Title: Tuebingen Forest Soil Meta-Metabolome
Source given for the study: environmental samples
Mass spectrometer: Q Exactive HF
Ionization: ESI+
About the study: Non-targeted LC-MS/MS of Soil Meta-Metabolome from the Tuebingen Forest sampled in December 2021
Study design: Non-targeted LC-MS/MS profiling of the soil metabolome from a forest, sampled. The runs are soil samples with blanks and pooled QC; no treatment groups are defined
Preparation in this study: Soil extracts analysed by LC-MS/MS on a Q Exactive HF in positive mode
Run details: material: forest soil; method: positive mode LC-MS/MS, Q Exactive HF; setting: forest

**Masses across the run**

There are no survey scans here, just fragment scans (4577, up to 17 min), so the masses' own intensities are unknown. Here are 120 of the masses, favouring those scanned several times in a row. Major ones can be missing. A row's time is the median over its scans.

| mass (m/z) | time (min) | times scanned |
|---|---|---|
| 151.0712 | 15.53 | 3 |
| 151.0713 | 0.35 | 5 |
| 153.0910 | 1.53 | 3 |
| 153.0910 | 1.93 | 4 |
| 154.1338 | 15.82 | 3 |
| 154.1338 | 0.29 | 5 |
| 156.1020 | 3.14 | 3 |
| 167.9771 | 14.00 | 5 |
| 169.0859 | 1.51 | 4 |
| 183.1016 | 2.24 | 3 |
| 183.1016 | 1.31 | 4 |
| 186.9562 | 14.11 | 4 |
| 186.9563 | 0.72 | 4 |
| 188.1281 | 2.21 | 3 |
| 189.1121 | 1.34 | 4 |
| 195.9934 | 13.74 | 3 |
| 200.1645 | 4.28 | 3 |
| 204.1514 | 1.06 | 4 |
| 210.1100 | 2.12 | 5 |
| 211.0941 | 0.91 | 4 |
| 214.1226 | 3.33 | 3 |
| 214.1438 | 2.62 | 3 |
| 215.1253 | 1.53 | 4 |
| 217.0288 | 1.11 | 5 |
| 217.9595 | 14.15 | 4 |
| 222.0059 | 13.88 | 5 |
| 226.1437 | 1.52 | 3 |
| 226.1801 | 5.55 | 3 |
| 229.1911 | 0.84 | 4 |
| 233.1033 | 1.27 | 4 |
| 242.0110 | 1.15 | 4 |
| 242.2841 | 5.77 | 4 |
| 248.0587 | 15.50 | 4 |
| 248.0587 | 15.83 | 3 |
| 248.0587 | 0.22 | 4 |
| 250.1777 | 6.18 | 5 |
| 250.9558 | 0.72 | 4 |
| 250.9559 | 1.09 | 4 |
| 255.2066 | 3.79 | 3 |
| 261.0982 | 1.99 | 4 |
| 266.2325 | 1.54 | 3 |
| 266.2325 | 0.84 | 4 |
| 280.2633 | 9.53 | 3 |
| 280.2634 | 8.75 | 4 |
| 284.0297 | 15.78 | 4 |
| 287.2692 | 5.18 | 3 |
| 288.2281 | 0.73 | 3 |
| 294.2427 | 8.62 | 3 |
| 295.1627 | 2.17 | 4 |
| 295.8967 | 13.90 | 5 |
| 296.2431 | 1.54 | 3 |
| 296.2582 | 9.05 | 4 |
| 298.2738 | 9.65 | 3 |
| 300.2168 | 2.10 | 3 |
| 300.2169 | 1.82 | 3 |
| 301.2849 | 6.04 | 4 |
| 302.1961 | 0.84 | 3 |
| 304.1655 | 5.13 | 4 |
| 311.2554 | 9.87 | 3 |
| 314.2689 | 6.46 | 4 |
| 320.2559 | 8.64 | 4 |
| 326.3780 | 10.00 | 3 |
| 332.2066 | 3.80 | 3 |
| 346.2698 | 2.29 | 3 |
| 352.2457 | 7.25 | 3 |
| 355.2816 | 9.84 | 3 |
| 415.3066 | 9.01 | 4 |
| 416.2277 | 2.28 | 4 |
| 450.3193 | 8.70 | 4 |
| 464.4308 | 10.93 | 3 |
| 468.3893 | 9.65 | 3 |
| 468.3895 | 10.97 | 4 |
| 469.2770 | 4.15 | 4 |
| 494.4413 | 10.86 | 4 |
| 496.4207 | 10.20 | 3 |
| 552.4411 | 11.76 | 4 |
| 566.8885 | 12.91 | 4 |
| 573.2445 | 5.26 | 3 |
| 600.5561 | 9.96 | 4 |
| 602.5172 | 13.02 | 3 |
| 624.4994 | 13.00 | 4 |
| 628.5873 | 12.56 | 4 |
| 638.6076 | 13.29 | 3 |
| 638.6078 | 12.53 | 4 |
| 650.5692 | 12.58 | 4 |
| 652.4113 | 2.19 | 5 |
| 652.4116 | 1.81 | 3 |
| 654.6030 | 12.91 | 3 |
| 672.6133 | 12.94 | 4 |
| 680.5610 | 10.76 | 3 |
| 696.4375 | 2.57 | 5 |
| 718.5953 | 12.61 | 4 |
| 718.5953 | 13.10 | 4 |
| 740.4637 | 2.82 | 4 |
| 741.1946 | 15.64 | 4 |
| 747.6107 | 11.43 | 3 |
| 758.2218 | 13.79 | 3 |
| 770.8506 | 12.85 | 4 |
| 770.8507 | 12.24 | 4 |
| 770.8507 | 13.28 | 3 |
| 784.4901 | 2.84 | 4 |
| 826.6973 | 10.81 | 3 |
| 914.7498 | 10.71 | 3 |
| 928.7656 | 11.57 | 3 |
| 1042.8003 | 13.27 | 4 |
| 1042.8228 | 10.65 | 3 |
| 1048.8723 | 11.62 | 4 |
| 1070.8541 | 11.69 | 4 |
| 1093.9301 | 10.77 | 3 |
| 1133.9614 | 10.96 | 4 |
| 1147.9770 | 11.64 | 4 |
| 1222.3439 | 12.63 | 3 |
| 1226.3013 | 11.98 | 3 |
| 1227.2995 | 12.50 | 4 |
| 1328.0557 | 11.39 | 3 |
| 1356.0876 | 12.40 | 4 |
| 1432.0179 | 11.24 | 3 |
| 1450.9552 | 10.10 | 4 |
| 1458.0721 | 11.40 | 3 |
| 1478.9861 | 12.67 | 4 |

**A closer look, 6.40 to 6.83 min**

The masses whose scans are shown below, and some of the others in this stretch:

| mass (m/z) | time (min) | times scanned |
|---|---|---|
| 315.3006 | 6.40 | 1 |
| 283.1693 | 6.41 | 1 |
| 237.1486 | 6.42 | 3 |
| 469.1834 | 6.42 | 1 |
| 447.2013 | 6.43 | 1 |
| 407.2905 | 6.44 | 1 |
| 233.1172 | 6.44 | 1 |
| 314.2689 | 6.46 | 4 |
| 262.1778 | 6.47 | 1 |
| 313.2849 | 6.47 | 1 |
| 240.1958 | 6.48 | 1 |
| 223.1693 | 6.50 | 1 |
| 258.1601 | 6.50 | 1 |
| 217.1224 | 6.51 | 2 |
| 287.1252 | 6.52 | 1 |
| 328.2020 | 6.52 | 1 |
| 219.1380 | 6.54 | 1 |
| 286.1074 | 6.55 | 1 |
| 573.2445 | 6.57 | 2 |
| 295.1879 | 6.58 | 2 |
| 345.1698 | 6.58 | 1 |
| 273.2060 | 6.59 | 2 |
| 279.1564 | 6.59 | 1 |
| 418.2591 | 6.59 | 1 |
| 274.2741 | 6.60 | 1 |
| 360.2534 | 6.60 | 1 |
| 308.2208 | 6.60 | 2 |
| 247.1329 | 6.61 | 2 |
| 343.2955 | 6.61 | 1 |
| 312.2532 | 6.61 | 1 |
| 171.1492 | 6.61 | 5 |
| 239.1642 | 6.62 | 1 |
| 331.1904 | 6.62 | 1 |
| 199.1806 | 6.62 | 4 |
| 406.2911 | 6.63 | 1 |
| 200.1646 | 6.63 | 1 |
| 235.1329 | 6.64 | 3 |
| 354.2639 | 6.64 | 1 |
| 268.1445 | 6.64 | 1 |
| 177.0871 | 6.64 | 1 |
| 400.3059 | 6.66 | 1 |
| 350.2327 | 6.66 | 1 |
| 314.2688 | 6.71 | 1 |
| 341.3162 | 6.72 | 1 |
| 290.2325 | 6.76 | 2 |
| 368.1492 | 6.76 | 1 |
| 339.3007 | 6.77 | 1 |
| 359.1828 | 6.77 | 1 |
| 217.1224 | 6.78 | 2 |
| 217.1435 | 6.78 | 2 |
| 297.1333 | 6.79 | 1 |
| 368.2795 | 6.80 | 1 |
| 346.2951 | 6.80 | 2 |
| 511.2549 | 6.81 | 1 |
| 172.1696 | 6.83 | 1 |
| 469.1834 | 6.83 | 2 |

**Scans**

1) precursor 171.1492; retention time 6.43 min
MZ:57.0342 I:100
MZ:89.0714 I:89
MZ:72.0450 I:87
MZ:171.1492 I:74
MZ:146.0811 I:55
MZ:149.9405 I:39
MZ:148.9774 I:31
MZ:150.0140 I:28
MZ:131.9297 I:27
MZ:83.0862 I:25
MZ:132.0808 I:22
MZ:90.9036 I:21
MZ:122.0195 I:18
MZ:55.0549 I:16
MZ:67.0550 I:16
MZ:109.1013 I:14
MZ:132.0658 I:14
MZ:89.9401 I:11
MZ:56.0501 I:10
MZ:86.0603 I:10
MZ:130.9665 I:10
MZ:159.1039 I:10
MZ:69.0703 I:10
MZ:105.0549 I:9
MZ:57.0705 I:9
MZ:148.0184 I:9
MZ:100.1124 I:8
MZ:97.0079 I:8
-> Likely formula C9H18N2O ([M+H]+, ion C9H19N2O+). (p = 0.80)

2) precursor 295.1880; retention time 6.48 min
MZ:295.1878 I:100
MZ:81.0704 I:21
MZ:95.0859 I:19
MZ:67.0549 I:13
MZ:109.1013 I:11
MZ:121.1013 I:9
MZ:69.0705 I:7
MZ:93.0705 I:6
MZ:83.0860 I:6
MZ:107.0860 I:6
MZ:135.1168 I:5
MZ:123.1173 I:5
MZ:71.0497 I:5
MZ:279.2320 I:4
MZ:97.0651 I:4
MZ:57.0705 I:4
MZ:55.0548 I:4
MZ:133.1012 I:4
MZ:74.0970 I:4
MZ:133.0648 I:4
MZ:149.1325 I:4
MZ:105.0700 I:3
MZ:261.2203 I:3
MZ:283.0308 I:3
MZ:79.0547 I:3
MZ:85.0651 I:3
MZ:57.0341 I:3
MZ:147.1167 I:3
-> Ion formula C15H28NaO4+; adduct and structure open. Another ion of the same compound would help confirm this. (p = 0.95)

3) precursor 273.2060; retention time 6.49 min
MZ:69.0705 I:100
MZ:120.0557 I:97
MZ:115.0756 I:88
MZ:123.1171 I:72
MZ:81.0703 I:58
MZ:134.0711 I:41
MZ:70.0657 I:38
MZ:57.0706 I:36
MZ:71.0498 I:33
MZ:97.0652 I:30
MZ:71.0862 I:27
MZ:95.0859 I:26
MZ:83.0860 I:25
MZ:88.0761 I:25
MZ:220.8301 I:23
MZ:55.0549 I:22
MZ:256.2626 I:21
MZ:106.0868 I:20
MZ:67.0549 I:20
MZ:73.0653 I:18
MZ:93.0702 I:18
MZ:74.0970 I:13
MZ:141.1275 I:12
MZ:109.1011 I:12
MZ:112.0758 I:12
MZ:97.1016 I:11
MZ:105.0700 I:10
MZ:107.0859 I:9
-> Fragments with one fitting formula: 123.1171 C9H15+, 120.0557 C6H6N3+, 115.0756 C6H11O2+, 81.0703 C6H9+, 69.0705 C5H9+.

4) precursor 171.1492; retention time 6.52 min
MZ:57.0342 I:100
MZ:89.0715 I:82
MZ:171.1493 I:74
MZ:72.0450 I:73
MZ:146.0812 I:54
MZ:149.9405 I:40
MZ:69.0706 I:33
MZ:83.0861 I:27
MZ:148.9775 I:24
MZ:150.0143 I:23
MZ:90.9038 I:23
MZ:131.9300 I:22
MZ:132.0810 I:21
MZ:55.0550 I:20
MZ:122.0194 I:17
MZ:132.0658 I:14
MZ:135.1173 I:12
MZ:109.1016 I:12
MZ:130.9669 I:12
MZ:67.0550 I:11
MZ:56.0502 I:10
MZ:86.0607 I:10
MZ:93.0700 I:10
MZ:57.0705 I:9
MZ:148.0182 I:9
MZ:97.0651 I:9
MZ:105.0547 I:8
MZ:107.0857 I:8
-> Likely formula C9H18N2O ([M+H]+, ion C9H19N2O+). (p = 0.79)

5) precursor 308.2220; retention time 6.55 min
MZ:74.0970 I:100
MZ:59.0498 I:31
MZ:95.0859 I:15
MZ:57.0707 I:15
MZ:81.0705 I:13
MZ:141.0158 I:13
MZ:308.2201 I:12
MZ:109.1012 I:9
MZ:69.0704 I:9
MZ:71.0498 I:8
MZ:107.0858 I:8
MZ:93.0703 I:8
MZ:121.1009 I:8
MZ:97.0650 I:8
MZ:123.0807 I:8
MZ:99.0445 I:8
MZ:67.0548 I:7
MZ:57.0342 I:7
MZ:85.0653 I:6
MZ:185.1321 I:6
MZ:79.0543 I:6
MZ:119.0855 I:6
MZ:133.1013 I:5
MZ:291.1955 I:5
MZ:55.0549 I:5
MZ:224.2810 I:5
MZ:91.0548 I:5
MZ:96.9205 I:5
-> Ion formula C18H30NO3+; adduct and structure open. (p = 0.99)

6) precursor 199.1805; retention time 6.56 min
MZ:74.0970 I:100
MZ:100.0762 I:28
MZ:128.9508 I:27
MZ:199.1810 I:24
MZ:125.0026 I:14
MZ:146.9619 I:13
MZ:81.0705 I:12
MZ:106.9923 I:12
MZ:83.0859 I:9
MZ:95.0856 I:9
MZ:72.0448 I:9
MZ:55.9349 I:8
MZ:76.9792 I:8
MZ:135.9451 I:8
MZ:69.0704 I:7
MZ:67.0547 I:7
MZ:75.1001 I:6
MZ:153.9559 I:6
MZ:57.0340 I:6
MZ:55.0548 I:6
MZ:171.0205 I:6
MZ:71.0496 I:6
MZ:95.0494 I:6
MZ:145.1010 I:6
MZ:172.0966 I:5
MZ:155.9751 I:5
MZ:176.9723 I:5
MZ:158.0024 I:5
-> Likely formula C11H22N2O ([M+H]+, ion C11H23N2O+). (p = 0.93).
Candidates for C11H22N2O [M+H]+, with the chance of each:
3-cyclohexyl-1,1-diethylurea, CCN(CC)C(=O)NC1CCCCC1 0.45
not listed 0.55

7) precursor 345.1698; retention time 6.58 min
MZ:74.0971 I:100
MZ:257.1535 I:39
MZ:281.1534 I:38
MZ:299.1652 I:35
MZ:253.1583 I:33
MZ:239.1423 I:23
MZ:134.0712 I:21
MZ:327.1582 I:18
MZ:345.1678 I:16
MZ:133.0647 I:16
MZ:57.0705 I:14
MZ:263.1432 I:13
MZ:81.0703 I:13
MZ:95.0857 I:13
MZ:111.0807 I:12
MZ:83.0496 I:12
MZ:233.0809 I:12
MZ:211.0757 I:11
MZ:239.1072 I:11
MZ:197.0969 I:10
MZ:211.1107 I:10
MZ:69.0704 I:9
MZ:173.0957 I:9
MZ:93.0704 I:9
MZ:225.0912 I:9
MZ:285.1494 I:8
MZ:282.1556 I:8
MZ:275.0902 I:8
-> Neutral losses: CH2O2 to 299.1652. Likely formula C20H24O5 ([M+H]+, ion C20H25O5+).

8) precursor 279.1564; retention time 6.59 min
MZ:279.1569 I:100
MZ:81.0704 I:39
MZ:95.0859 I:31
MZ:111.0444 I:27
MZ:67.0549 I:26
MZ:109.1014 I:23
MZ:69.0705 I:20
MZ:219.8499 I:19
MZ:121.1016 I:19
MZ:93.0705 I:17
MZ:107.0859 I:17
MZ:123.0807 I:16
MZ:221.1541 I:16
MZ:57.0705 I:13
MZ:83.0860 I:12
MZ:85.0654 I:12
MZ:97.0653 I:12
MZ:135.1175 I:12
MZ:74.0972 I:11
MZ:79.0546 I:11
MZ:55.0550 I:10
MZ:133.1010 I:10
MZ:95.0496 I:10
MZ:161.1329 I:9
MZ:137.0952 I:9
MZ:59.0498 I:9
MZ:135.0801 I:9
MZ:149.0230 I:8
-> Best ion formula, uncertain: C14H24NaO4+. (p = 0.59)

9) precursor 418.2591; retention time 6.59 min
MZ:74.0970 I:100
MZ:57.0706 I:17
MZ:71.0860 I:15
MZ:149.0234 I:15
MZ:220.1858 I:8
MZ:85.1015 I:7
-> Best ion formula, uncertain: C24H36NO5+. (p = 0.53)

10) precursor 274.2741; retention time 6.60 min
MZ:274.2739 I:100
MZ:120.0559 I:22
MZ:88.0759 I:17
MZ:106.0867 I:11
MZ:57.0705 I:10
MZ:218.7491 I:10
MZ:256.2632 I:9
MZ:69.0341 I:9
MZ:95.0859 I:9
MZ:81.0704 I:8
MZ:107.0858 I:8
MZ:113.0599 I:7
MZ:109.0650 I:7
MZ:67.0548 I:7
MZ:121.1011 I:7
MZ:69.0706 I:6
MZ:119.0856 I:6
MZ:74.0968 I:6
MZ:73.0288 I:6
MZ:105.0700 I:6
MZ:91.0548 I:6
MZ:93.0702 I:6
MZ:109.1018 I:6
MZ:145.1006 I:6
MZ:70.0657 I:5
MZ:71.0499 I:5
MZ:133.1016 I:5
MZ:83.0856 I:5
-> Best ion formula, uncertain: C16H36NO2+. (p = 0.66)

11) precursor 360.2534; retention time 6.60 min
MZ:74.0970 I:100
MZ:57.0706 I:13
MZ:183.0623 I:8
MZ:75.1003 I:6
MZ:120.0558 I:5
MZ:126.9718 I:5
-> Best ion formula, uncertain: C22H34NO3+. (p = 0.78)

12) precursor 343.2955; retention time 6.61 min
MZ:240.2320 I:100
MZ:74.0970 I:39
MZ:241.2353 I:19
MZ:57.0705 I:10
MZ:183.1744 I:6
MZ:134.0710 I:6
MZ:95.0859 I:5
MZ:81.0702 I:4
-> Ion formula C19H39N2O3+; adduct and structure open. (p = 0.99)

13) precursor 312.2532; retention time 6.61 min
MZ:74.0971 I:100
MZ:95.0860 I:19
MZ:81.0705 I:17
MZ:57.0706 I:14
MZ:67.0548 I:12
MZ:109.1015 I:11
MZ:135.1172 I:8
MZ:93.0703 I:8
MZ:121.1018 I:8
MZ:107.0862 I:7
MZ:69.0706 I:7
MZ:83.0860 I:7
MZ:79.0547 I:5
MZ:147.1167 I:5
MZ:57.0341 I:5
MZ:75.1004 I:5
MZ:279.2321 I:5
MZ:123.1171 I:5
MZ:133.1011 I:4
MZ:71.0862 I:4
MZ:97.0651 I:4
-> Ion formula C18H34NO3+; adduct and structure open. (p = 1.00)

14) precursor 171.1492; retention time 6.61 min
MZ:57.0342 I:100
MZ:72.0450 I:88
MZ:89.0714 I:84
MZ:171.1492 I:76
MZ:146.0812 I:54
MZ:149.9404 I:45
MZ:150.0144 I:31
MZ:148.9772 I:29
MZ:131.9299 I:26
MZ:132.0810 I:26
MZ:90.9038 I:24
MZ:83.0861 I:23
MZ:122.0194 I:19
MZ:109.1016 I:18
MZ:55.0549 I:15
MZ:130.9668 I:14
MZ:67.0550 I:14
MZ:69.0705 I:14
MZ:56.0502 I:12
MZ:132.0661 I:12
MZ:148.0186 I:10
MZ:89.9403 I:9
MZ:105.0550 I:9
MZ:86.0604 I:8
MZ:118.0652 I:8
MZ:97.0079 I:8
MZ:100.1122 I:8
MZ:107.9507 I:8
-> Likely formula C9H18N2O ([M+H]+, ion C9H19N2O+). (p = 0.81)

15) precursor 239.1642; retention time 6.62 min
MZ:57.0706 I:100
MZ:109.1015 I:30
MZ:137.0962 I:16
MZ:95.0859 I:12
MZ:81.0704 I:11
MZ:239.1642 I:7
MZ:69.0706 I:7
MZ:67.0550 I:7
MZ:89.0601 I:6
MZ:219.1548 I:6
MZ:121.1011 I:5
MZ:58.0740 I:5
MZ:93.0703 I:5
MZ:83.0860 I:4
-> Likely formula C14H22O3 ([M+H]+, ion C14H23O3+). (p = 0.89)

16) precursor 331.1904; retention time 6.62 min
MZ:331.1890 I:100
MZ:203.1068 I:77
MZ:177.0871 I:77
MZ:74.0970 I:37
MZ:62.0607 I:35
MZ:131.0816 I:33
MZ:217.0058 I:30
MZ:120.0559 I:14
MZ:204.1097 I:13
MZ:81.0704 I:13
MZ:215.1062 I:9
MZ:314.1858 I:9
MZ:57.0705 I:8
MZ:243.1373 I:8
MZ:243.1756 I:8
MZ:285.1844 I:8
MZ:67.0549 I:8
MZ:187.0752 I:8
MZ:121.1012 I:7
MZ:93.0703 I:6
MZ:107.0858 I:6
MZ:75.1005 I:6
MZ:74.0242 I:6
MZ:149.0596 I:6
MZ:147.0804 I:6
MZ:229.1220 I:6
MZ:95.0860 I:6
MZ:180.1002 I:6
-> Fragments with one fitting formula: 131.0816 C5H11N2O2+, 120.0559 C6H6N3+, 81.0704 C6H9+, 74.0970 C4H12N+, 62.0607 C2H8NO+.

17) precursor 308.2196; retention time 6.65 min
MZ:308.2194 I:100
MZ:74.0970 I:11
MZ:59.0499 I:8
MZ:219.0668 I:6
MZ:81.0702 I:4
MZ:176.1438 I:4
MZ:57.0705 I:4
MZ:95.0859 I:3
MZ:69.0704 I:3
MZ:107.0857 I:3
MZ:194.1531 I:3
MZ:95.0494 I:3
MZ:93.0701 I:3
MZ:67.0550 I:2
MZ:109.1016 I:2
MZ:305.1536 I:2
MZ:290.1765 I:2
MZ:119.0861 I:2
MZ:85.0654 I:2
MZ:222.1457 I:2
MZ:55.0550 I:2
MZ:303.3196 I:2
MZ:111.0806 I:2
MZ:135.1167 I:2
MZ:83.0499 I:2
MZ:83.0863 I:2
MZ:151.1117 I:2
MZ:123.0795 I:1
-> Best ion formula, uncertain: C16H31NNaO3+. Another ion of the same compound would help confirm this. (p = 0.73)

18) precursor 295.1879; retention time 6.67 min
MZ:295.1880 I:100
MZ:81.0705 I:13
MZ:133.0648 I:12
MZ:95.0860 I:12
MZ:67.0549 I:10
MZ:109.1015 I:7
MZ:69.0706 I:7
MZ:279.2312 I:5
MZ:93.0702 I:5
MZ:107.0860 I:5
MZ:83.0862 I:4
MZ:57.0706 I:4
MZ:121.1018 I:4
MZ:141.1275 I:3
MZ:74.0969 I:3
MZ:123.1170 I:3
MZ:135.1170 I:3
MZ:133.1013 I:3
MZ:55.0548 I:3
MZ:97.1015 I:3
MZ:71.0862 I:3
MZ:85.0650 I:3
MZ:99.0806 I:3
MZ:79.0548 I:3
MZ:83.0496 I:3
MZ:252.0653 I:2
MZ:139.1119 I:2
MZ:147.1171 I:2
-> Likely formula C15H28O4 ([M+Na]+, ion C15H28NaO4+). Another ion of the same compound would help confirm this. (p = 0.70)

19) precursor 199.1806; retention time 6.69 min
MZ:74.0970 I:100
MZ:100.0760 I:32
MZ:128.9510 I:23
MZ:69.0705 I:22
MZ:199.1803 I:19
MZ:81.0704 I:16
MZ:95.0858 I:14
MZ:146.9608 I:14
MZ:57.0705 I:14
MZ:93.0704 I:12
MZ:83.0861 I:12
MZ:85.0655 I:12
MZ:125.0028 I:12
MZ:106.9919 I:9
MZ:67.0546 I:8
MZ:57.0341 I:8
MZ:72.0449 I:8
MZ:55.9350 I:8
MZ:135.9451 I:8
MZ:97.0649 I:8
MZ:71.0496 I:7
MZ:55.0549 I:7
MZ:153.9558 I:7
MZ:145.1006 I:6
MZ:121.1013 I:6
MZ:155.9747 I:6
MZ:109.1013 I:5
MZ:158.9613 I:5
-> Likely formula C11H22N2O ([M+H]+, ion C11H23N2O+). (p = 0.92).
Candidates for C11H22N2O [M+H]+, with the chance of each:
3-cyclohexyl-1,1-diethylurea, CCN(CC)C(=O)NC1CCCCC1 0.45
not listed 0.55

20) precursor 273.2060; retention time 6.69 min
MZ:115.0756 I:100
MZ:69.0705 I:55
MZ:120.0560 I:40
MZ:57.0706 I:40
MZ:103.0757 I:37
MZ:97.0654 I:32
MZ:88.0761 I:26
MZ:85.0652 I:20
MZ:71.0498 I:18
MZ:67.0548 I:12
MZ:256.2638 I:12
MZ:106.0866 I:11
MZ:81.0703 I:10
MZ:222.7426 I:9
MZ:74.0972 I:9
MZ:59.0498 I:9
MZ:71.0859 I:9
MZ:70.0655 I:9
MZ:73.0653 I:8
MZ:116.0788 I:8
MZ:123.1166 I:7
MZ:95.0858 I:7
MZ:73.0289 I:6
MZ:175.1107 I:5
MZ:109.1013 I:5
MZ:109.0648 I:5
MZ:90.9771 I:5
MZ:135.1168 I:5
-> Comes out with scan 18, and the two masses fit one molecule, C15H28O4, as [M+Na]+ there and [M+H]+ here. So this ion is probably C15H29O4+.

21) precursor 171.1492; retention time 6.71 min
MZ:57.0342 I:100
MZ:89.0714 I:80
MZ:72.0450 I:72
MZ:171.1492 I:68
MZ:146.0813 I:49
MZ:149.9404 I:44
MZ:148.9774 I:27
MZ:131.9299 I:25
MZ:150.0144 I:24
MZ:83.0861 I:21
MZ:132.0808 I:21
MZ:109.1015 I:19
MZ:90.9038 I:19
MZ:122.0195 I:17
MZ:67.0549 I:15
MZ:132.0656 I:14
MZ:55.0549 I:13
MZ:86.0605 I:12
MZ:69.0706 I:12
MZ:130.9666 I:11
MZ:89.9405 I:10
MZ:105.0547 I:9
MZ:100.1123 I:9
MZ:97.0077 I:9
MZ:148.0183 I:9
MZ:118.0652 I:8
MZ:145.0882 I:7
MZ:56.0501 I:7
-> Likely formula C9H18N2O ([M+H]+, ion C9H19N2O+). (p = 0.80)

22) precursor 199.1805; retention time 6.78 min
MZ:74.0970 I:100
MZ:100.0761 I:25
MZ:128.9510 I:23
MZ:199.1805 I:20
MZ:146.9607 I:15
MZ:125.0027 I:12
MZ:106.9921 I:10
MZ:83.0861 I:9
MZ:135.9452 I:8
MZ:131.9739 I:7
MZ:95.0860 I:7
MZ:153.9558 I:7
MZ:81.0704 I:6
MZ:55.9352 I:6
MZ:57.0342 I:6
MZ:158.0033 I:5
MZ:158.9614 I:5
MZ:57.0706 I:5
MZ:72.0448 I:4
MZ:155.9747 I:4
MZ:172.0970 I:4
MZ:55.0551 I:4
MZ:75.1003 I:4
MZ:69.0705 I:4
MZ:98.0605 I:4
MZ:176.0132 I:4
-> Likely formula C11H22N2O ([M+H]+, ion C11H23N2O+). (p = 0.94).
Candidates for C11H22N2O [M+H]+, with the chance of each:
3-cyclohexyl-1,1-diethylurea, CCN(CC)C(=O)NC1CCCCC1 0.45
not listed 0.55

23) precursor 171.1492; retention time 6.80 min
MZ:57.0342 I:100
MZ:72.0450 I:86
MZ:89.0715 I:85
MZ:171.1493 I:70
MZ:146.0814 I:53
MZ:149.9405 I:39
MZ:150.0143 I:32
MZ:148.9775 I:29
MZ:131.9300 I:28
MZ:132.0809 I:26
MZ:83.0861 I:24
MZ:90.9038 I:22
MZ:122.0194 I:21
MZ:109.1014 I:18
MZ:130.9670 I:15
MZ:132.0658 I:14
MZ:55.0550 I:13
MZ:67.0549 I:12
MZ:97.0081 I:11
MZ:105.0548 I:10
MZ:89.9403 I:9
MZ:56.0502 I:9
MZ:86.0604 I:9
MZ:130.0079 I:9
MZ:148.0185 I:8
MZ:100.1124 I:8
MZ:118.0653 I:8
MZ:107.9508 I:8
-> Likely formula C9H18N2O ([M+H]+, ion C9H19N2O+). (p = 0.80)

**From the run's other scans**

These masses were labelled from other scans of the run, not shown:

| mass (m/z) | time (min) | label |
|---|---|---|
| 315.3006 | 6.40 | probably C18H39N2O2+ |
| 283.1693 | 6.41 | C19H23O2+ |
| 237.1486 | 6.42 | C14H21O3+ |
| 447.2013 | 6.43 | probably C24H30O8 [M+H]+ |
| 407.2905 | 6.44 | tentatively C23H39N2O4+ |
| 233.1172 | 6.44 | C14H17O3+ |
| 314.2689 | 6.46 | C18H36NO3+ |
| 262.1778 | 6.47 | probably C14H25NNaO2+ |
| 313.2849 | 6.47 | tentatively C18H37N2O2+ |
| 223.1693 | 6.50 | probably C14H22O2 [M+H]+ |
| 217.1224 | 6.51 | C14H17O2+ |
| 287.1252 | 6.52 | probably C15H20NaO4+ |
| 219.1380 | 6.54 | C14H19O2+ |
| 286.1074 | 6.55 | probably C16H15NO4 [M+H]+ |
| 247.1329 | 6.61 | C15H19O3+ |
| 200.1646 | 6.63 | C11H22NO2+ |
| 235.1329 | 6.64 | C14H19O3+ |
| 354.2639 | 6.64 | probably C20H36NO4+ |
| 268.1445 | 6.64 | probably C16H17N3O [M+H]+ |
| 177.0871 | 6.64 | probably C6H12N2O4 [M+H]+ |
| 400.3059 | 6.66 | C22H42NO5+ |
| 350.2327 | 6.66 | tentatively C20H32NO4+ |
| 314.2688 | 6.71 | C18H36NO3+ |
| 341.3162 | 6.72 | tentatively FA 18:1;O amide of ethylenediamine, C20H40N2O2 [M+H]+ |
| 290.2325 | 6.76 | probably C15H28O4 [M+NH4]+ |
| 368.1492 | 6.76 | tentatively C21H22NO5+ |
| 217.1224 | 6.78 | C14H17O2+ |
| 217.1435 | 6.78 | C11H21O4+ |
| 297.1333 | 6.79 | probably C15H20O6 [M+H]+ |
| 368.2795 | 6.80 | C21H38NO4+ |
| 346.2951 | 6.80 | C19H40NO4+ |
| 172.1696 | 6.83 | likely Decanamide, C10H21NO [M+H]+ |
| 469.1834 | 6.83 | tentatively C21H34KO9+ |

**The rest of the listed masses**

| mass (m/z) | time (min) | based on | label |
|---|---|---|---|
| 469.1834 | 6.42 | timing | probably [M+Na]+ of the molecule that gives 447.2013 (C24H30O8) |
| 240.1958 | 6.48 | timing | probably [M+NH4]+ of the molecule that gives 223.1693 (C14H22O2) |
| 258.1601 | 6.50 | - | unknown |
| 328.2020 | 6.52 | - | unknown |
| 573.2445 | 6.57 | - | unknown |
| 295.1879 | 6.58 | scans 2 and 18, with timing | probably [M+Na]+ of the molecule that gives 273.2060 (C15H28O4) |
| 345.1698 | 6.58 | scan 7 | probably C20H24O5 [M+H]+ |
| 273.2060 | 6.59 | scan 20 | probably C15H28O4 [M+H]+ |
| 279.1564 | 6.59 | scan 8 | tentatively C14H24NaO4+ |
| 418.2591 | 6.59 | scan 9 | tentatively C24H36NO5+ |
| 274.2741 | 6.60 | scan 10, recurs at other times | tentatively C16H36NO2+ (perhaps background, or a peak's tail) |
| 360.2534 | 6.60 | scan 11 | tentatively C22H34NO3+ |
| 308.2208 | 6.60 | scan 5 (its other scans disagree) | C18H30NO3+ |
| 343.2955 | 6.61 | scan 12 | C19H39N2O3+ |
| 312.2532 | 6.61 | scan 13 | C18H34NO3+ |
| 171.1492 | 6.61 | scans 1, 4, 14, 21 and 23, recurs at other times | probably C9H18N2O [M+H]+ (perhaps background, or a peak's tail) |
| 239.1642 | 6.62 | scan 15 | probably C14H22O3 [M+H]+ |
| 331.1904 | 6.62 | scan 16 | unknown |
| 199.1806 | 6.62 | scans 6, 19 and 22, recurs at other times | probably C11H22N2O [M+H]+ (perhaps background, or a peak's tail) |
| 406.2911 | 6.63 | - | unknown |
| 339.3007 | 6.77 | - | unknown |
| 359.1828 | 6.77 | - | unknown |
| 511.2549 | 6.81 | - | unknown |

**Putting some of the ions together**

- At 6.43 min, 2 masses probably come from one molecule, C24H30O8: 447.2013 [M+H]+ and 469.1834 [M+Na]+.
- At 6.50 min, 2 masses probably come from one molecule, C14H22O2: 223.1693 [M+H]+ and 240.1958 [M+NH4]+.
- At 6.59 min, 2 masses probably come from one molecule, C15H28O4: 273.2060 [M+H]+ and 295.1879 [M+Na]+.